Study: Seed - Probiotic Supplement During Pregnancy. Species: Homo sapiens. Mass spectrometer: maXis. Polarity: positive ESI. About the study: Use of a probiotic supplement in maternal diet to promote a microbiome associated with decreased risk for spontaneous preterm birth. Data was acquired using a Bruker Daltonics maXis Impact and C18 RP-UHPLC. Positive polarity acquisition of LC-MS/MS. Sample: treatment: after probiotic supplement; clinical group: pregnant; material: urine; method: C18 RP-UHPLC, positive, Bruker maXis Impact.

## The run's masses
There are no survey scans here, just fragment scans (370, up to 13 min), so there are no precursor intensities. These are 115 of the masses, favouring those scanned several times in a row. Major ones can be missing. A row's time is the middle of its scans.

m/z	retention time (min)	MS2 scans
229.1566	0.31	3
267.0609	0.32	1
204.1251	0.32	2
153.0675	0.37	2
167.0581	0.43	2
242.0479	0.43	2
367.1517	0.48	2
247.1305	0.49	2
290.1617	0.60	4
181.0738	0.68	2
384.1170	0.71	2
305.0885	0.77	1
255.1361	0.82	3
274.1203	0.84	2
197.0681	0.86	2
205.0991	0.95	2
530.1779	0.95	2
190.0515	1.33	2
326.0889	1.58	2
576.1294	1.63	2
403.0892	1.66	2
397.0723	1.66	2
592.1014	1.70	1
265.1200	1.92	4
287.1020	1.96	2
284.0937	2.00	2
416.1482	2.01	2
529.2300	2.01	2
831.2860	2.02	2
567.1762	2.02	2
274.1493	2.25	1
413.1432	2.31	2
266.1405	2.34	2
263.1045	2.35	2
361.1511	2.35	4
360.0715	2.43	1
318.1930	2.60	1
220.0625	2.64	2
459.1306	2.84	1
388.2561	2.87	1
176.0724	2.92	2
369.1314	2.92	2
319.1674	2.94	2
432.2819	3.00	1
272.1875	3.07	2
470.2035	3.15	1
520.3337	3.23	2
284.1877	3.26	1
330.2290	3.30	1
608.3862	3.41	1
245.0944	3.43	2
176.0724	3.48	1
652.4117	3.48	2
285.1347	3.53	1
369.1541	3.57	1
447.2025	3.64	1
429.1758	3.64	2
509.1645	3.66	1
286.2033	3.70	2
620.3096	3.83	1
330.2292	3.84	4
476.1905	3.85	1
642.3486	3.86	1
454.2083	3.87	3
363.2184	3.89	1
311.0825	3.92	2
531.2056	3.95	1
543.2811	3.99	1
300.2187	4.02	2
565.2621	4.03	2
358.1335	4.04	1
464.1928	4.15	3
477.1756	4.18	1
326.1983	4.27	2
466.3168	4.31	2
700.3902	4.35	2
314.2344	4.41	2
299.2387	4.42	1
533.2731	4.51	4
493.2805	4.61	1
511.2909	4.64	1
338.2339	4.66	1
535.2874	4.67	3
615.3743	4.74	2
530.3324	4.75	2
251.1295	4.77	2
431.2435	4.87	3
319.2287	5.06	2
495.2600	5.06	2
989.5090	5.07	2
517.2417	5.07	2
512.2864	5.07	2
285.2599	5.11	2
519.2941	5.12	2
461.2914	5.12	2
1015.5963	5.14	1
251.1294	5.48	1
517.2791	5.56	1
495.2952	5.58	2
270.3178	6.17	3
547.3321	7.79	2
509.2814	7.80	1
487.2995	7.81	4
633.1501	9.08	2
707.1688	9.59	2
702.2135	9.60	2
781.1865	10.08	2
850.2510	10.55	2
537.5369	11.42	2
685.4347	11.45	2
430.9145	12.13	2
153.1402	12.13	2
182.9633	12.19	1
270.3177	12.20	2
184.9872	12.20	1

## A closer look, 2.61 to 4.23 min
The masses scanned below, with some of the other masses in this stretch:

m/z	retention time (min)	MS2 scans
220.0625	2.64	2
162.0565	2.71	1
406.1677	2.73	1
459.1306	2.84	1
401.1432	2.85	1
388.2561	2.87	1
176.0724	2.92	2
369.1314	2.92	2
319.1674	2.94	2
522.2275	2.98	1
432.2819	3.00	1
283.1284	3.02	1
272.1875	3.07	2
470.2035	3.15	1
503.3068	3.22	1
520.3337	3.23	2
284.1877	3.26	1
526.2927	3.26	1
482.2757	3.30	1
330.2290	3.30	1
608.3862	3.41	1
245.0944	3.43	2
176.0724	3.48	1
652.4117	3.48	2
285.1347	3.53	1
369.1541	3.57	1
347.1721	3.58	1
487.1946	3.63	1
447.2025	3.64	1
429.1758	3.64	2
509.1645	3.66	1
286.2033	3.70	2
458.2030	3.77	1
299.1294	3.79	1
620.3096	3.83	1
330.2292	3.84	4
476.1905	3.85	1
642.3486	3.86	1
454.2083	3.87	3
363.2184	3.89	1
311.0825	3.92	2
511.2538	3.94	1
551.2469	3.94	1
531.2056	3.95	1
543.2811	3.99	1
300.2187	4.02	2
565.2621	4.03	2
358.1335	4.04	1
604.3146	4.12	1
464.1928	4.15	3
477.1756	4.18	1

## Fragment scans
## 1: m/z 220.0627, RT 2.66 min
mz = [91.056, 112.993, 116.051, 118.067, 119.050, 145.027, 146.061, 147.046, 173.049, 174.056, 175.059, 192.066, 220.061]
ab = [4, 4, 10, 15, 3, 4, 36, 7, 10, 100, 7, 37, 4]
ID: Likely formula C11H9NO4 ([M+H]+, ion C11H10NO4+).
Fragment ions:
116.051 = C8H6N+ (loss of C3H4O4)
118.067 = C8H8N+ (loss of C3H2O4)
146.061 = C9H8NO+ (loss of C2H2O3)
147.046 = C9H7O2+ (loss of C2H3NO2)
174.056 = C10H8NO2+ (loss of CH2O2)
192.066 = C10H10NO3+ (loss of CO)
220.061 = precursor
Ranked candidates for C11H9NO4 [M+H]+:
4-hydroxy-8-methoxyquinoline-2-carboxylic acid, COc1cccc2c(O)cc(C(=O)O)nc12: 0.40
2-(8-hydroxy-4-oxo-1H-quinolin-2-yl)acetic acid, O=C(O)Cc1cc(=O)c2cccc(O)c2[nH]1: 0.04
something else: 0.56

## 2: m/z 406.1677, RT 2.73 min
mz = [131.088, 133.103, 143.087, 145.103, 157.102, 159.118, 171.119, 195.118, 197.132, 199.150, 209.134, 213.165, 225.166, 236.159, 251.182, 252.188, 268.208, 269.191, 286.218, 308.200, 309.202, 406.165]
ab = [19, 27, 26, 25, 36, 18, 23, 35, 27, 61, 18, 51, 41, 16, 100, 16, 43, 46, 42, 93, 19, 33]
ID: Likely formula C19H29NO5S ([M+Na]+, ion C19H29NNaO5S+). Class: Steroids and steroid derivatives. Another ion of the same compound would help confirm this.
Fragment ions:
131.088 = C10H11+
133.103 = C10H13+
143.087 = C11H11+
145.103 = C11H13+
159.118 = C12H15+
171.119 = C13H15+
268.208 = C17H27NNa+ (loss of C2H2O5S)
269.191 = C17H26NaO+ (loss of C2H3NO4S)
286.218 = C17H29NNaO+ (loss of C2O4S)
308.200 = C19H27NNaO+ (loss of H2O4S)
406.165 = precursor

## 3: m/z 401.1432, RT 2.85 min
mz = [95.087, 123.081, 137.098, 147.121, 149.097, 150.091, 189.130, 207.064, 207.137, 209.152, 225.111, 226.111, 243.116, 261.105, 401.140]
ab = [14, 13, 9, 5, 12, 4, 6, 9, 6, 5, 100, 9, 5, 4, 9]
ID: Best ion formula, uncertain: C16H26NaO10+. Another ion of the same compound would help confirm this.
Fragment ions:
95.087 = C7H11+
123.081 = C8H11O+
137.098 = C9H13O+
149.097 = C10H13O+
189.130 = C13H17O+
207.064 = C9H12NaO4+ (loss of C7H14O6)
209.152 = C11H22NaO2+ (loss of C5H4O8)
225.111 = C10H18NaO4+ (loss of C6H8O6)

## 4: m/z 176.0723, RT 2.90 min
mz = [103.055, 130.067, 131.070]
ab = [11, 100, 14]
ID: Likely formula C10H9NO2 ([M+H]+, ion C10H10NO2+). Class: Indoles and derivatives.
Fragment ions:
103.055 = C8H7+ (loss of C2H3NO2)
130.067 = C9H8N+ (loss of CH2O2)
Ranked candidates for C10H9NO2 [M+H]+:
Indole-3-acetic acid, O=C(O)Cc1c[nH]c2ccccc12: 0.50
something else: 0.50

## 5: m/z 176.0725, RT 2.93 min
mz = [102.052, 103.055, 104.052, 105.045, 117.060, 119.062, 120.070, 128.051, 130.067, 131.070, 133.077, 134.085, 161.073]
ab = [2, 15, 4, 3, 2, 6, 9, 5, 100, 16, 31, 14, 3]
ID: Likely formula C10H9NO2 ([M+H]+, ion C10H10NO2+). A better scan would help confirm this.
Fragment ions:
103.055 = C8H7+ (loss of C2H3NO2)
128.051 = C9H6N+ (loss of CH4O2)
130.067 = C9H8N+ (loss of CH2O2)

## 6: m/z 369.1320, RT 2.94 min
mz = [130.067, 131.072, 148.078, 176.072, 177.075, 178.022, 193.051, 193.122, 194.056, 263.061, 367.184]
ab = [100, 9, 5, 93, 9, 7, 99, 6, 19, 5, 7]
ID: Likely formula C16H17NO8 ([M+NH4]+, ion C16H21N2O8+).
Fragment ions:
130.067 = C9H8N+
148.078 = C9H10NO+
176.072 = C10H10NO2+ (loss of C6H11NO6)
193.051 = C10H9O4+ (loss of C6H12N2O4)
193.122 = C12H17O2+ (loss of C4H4N2O6)
Ranked candidates for C16H17NO8 [M+NH4]+:
O=C(O)Cc1cn(C2OC(C(=O)O)C(O)C(O)C2O)c2ccccc12 (in silico): 0.13
Indolylacetylglucuronide, O=C(Cc1c[nH]c2ccccc12)OC1OC(C(=O)O)C(O)C(O)C1O: 0.05
something else: 0.82

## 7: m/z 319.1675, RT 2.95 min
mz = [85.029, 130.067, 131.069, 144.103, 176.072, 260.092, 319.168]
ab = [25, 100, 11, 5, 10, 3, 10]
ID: [M+H]+ of C17H22N2O4; best candidate, uncertain: C[N+](C)(C)CC(CC(=O)[O-])OC(=O)Cc1c[nH]c2ccccc12. Class: Indoles and derivatives.
Fragment ions:
85.029 = C4H5O2+
130.067 = C9H8N+ (loss of C8H15NO4)
144.103 = C7H14NO2+ (loss of C10H9NO2)
176.072 = C10H10NO2+ (loss of C7H13NO2)
319.168 = precursor
Ranked candidates for C17H22N2O4 [M+H]+:
C[N+](C)(C)CC(CC(=O)[O-])OC(=O)Cc1c[nH]c2ccccc12: 0.64
something else: 0.36

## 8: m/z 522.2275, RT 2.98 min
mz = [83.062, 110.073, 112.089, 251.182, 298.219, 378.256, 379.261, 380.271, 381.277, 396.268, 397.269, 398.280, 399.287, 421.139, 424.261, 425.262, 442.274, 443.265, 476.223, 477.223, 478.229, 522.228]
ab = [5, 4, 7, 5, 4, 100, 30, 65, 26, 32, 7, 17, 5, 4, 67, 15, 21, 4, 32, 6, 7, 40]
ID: Losses from the precursor: CH2O2 to 476.223, SO3 to 442.274.

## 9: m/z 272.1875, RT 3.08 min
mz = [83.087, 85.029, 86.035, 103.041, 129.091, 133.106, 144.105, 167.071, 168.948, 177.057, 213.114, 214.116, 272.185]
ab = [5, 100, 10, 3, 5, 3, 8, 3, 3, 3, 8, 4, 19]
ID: Fragments are those of a acylcarnitine. Mass fits CAR 7:1, C14H25NO4, as [M+H]+.
Fragment ions:
83.087 = C6H11+ (loss of C8H15NO4)
85.029 = C4H5O2+ (loss of C10H21NO2)
129.091 = C7H13O2+ (loss of C7H13NO2)
144.105 = C7H14NO2+ (loss of C7H12O2)
213.114 = C11H17O4+ (loss of C3H9N)
272.185 = precursor

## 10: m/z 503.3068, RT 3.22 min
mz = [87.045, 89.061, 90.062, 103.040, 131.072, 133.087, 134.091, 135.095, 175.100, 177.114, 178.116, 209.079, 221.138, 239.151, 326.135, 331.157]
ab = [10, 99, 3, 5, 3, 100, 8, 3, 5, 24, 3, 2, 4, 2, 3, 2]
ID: undecaethylene glycol, C22H46O12, [M+H]+, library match (level 2). SMILES OCCOCCOCCOCCOCCOCCOCCOCCOCCOCCOCCO. Class: Organic oxygen compounds / Organooxygen compounds.
Fragment ions:
87.045 = C4H7O2+
89.061 = C4H9O2+ (piece *CCOCCO)
131.072 = C6H11O3+
133.087 = C6H13O3+ (piece *CCOCCOCCO)
175.100 = C8H15O4+
177.114 = C8H17O4+ (piece *CCOCCOCCOCCO)
221.138 = C10H21O5+ (piece *CCOCCOCCOCCOCCO)
239.151 = C10H23O6+ (piece *OCCOCCOCCOCCOCCO)

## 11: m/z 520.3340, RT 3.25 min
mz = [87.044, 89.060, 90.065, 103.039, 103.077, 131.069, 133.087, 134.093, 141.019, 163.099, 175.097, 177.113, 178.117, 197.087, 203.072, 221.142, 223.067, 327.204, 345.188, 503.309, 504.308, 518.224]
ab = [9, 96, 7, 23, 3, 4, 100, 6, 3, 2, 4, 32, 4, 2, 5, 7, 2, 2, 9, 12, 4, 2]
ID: Elutes with scan 10, and the two masses fit one molecule, C22H46O12, as [M+H]+ there and [M+NH4]+ here. Putatively undecaethylene glycol (C22H46O12, [M+NH4]+): OCCOCCOCCOCCOCCOCCOCCOCCOCCOCCOCCO.
Fragment ions:
87.044 = C4H7O2+
89.060 = C4H9O2+ (piece *CCOCCO)
133.087 = C6H13O3+ (piece *CCOCCOCCO)
175.097 = C8H15O4+
177.113 = C8H17O4+ (piece *CCOCCOCCOCCO)
221.142 = C10H21O5+ (piece *CCOCCOCCOCCOCCO)
503.309 = C22H47O12+ (loss of NH3)

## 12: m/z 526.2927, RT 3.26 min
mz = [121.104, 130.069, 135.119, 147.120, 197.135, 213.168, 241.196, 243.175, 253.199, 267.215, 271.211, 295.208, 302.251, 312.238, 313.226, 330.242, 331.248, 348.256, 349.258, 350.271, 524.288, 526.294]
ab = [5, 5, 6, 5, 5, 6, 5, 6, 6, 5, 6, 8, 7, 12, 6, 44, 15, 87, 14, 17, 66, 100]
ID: Small ions: 135.119 C10H15+, 121.104 C9H13+. Candidate ion formulas, none certain: C27H45NO7P+ 0.12.

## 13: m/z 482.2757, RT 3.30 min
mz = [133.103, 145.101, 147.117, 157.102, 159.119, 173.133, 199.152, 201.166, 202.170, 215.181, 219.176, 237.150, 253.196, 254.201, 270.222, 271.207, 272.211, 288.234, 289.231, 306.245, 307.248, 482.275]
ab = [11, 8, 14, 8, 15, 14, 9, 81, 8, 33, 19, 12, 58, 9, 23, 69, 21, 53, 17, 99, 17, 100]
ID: Likely formula C25H39NO8 ([M+H]+, ion C25H40NO8+). Class: Steroids and steroid derivatives.
Fragment ions:
133.103 = C10H13+
145.101 = C11H13+
147.117 = C11H15+
157.102 = C12H13+
159.119 = C12H15+
173.133 = C13H17+
199.152 = C15H19+
201.166 = C15H21+
215.181 = C16H23+
219.176 = C15H23O+
237.150 = C14H21O3+
253.196 = C19H25+
270.222 = C19H28N+
271.207 = C19H27O+
288.234 = C19H30NO+ (loss of C6H10O7)
306.245 = C19H32NO2+ (loss of C6H8O6)
482.275 = precursor

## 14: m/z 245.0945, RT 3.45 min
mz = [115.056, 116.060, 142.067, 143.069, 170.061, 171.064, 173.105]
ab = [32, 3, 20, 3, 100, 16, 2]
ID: Likely formula C13H12N2O3 ([M+H]+, ion C13H13N2O3+). Class: Carboxylic acids and derivatives.
Fragment ions:
115.056 = C9H7+ (loss of C4H6N2O3)
142.067 = C10H8N+ (loss of C3H5NO3)
170.061 = C11H8NO+ (loss of C2H5NO2)

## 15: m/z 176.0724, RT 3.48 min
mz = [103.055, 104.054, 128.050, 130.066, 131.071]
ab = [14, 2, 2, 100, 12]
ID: [M+H]+ of C10H9NO2; best candidate, uncertain: Indole-3-acetic acid, O=C(O)Cc1c[nH]c2ccccc12. A better scan would help confirm this.
Fragment ions:
103.055 = C8H7+ (loss of C2H3NO2)
130.066 = C9H8N+ (loss of CH2O2)
Ranked candidates for C10H9NO2 [M+H]+:
Indole-3-acetic acid, O=C(O)Cc1c[nH]c2ccccc12: 0.58
something else: 0.42

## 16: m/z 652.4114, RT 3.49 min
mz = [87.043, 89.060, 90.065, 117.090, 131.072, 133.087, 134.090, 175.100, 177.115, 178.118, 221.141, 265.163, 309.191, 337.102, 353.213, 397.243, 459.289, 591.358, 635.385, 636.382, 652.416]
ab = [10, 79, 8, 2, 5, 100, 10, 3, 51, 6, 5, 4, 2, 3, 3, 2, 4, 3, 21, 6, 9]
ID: C28H58O15, [M+NH4]+: HO-PEG14-OH or an isomer (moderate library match). OCCOCCOCCOCCOCCOCCOCCOCCOCCOCCOCCOCCOCCOCCO.
Fragment ions:
87.043 = C4H7O2+
89.060 = C4H9O2+
131.072 = C6H11O3+
133.087 = C6H13O3+
175.100 = C8H15O4+
177.115 = C8H17O4+
221.141 = C10H21O5+
353.213 = C23H29O3+
635.385 = C28H59O15+ (loss of NH3)
652.416 = precursor

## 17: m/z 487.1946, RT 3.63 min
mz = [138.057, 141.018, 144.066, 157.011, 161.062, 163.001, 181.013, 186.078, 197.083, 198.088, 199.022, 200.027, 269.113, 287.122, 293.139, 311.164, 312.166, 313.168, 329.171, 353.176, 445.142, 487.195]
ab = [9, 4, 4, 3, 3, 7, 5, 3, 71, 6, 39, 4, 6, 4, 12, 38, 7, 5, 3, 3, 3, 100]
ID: Tentatively 16-Glucuronide-estriol, CC12CCC3c4ccc(O)cc4CCC3C1CC(OC1OC(C(=O)O)C(O)C(O)C1O)C2O or a related isomer (C24H32O9, [M+Na]+).
Fragment ions:
157.011 = C4H6NaO5+
163.001 = C6H4NaO4+
197.083 = C10H13O4+
199.022 = C6H8NaO6+
311.164 = C18H24NaO3+ (loss of C6H8O6)
487.195 = precursor

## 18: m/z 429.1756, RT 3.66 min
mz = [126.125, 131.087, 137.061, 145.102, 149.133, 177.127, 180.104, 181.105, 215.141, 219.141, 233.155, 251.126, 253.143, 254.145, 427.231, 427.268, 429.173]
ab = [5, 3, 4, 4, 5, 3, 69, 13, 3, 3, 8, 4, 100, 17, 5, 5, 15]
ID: The ion is C18H30NaO10+. A better scan would help confirm this.
Fragment ions:
149.133 = C11H17+
251.126 = C12H20NaO4+ (loss of C6H10O6)
253.143 = C12H22NaO4+ (loss of C6H8O6)
429.173 = precursor

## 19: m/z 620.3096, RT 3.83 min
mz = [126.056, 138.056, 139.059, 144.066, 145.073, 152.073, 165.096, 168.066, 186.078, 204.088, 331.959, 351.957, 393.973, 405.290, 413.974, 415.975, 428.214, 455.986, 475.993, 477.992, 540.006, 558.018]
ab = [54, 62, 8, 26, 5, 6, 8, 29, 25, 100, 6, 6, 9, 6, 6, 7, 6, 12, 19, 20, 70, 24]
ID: Best ion formula, uncertain: C32H46NO11+.
Fragment ions:
126.056 = C6H8NO2+
138.056 = C7H8NO2+
144.066 = C6H10NO3+
152.073 = C8H10NO2+
168.066 = C8H10NO3+
186.078 = C8H12NO4+
204.088 = C8H14NO5+

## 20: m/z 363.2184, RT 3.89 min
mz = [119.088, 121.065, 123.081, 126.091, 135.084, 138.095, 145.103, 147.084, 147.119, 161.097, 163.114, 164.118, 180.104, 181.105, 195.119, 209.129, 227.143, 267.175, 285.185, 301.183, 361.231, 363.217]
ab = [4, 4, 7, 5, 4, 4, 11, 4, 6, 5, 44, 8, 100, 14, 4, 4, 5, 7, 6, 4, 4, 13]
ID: Best ion formula, uncertain: C21H31O5+. Much of the strong signal is not assigned to this ion.

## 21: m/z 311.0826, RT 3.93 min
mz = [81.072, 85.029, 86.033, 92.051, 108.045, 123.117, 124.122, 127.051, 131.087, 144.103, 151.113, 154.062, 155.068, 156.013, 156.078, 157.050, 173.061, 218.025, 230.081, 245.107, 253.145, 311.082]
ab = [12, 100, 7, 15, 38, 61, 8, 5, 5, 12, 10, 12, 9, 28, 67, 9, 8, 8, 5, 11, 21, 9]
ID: [M+H]+ of C12H14N4O4S; best candidate, uncertain: Sulfadimethoxine, COc1cc(NS(=O)(=O)c2ccc(N)cc2)nc(OC)n1. Class: Benzene and substituted derivatives.
Fragment ions:
81.072 = C6H9+
85.029 = C4H5O2+
92.051 = C6H6N+
108.045 = C6H6NO+
123.117 = C9H15+ (loss of C3N4O4S)
127.051 = C5H7N2O2+ (loss of C7H8N2O2S)
131.087 = C10H11+ (loss of C2H4N4O4S)
151.113 = C10H15O+ (loss of C2N4O3S)
154.062 = C6H8N3O2+ (loss of C6H7NO2S)
156.013 = C6H6NO2S+ (loss of C6H9N3O2)
156.078 = C6H10N3O2+ (loss of C6H5NO2S)
157.050 = C7H9O4+ (loss of C5H6N4S)
218.025 = C6H8N3O4S+ (loss of C6H7N)
245.107 = C12H13N4O2+ (loss of H2O2S)
311.082 = precursor
Ranked candidates for C12H14N4O4S [M+H]+:
Sulfadimethoxine, COc1cc(NS(=O)(=O)c2ccc(N)cc2)nc(OC)n1: 0.57
sulphamoprine, COc1cc(OC)nc(NS(=O)(=O)c2ccc(N)cc2)n1: 0.15
Sulfadoxine, COc1ncnc(NS(=O)(=O)c2ccc(N)cc2)c1OC: 0.10
something else: 0.18

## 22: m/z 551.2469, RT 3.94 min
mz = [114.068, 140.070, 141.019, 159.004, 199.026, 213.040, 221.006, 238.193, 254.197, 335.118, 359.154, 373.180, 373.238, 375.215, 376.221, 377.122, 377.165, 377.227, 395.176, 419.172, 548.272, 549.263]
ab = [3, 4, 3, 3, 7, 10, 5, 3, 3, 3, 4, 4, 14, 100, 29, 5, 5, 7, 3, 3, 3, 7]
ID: Best ion formula, uncertain: C26H40NaO11+.
Fragment ions:
199.026 = C8H7O6+
221.006 = C8H6NaO6+
359.154 = C18H24NaO6+ (loss of C8H16O5)
375.215 = C20H32NaO5+ (loss of C6H8O6)
377.122 = C17H22NaO8+ (loss of C9H18O3)

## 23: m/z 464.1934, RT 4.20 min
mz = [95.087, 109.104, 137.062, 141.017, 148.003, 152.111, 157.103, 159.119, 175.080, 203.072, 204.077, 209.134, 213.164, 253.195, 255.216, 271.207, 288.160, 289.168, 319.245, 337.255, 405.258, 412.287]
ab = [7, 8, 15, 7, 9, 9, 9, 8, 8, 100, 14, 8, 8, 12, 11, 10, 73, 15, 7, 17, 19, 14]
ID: Best ion formula, uncertain: C23H30NO9+.
Fragment ions:
95.087 = C7H11+
109.104 = C8H13+
137.062 = C8H9O2+
157.103 = C12H13+
159.119 = C12H15+
203.072 = C12H11O3+
209.134 = C16H17+
213.164 = C16H21+
253.195 = C19H25+
255.216 = C19H27+
271.207 = C19H27O+ (loss of C4H3NO8)
288.160 = C17H22NO3+ (loss of C6H8O6)
289.168 = C14H25O6+ (loss of C9H5NO3)

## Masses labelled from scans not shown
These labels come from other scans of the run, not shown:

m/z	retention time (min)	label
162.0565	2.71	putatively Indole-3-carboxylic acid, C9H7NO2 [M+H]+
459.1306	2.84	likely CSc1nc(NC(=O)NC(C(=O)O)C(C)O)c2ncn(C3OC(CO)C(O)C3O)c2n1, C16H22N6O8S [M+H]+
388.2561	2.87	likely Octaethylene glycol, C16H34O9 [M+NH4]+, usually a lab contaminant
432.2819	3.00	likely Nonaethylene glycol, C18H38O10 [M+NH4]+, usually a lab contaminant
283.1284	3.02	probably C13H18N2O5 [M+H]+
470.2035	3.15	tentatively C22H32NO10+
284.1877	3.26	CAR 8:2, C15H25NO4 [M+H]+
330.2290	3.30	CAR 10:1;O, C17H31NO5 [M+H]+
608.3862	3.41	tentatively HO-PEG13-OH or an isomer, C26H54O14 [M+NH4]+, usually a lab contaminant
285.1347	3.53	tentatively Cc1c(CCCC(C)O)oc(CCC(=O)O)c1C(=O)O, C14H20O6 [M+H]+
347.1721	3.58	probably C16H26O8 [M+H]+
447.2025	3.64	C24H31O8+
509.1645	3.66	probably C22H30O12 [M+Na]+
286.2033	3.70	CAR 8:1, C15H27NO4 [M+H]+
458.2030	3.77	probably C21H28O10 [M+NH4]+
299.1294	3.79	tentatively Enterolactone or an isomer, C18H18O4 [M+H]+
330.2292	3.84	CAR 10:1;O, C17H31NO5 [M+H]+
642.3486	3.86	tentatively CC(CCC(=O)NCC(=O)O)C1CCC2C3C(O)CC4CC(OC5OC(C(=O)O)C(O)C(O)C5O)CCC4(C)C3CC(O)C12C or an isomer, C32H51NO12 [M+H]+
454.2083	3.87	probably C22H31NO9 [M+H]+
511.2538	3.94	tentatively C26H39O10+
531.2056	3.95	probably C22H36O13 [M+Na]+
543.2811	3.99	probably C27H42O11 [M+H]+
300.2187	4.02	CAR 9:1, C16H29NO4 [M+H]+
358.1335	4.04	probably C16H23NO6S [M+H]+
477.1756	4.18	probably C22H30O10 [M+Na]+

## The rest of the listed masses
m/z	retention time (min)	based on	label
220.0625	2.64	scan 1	probably C11H9NO4 [M+H]+
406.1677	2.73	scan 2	probably C19H29NO5S [M+Na]+
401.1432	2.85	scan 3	tentatively C16H26NaO10+
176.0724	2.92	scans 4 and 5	probably C10H9NO2 [M+H]+
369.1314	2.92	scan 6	probably C16H17NO8 [M+NH4]+
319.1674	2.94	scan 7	tentatively C[N+](C)(C)CC(CC(=O)[O-])OC(=O)Cc1c[nH]c2ccccc12, C17H22N2O4 [M+H]+
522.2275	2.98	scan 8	no label
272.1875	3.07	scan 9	CAR 7:1, C14H25NO4 [M+H]+
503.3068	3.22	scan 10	putatively undecaethylene glycol, C22H46O12 [M+H]+, usually a lab contaminant
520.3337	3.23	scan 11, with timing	probably [M+NH4]+ of the molecule that gives 503.3068 (putatively undecaethylene glycol), usually a lab contaminant
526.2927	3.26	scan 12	no label
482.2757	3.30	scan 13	probably C25H39NO8 [M+H]+
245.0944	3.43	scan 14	probably C13H12N2O3 [M+H]+
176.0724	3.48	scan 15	tentatively Indole-3-acetic acid, C10H9NO2 [M+H]+
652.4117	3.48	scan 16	tentatively HO-PEG14-OH or an isomer, C28H58O15 [M+NH4]+, usually a lab contaminant
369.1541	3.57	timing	probably [M+Na]+ of the molecule that gives 347.1721 (C16H26O8)
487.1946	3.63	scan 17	tentatively 16-Glucuronide-estriol or an isomer, C24H32O9 [M+Na]+
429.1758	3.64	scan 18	probably C18H30NaO10+
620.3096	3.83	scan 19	tentatively C32H46NO11+
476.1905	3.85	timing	probably [M+Na]+ of the molecule that gives 454.2083 (C22H31NO9)
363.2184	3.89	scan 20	tentatively C21H31O5+ (the spectrum may be mixed)
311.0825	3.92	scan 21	tentatively Sulfadimethoxine, C12H14N4O4S [M+H]+, often an added standard
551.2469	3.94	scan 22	tentatively C26H40NaO11+
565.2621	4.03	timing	probably [M+Na]+ of the molecule that gives 543.2811 (C27H42O11)
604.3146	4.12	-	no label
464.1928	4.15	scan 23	tentatively C23H30NO9+

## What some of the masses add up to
- At 3.22 min, 2 masses probably come from one molecule, putatively undecaethylene glycol (C22H46O12), usually a lab contaminant: 503.3068 [M+H]+ and 520.3337 [M+NH4]+.
- At 3.58 min, 2 masses probably come from one molecule, C16H26O8: 347.1721 [M+H]+ and 369.1541 [M+Na]+.
- At 3.87 min, 2 masses probably come from one molecule, C22H31NO9: 454.2083 [M+H]+ and 476.1905 [M+Na]+.
- At 3.99 min, 2 masses probably come from one molecule, C27H42O11: 543.2811 [M+H]+ and 565.2621 [M+Na]+.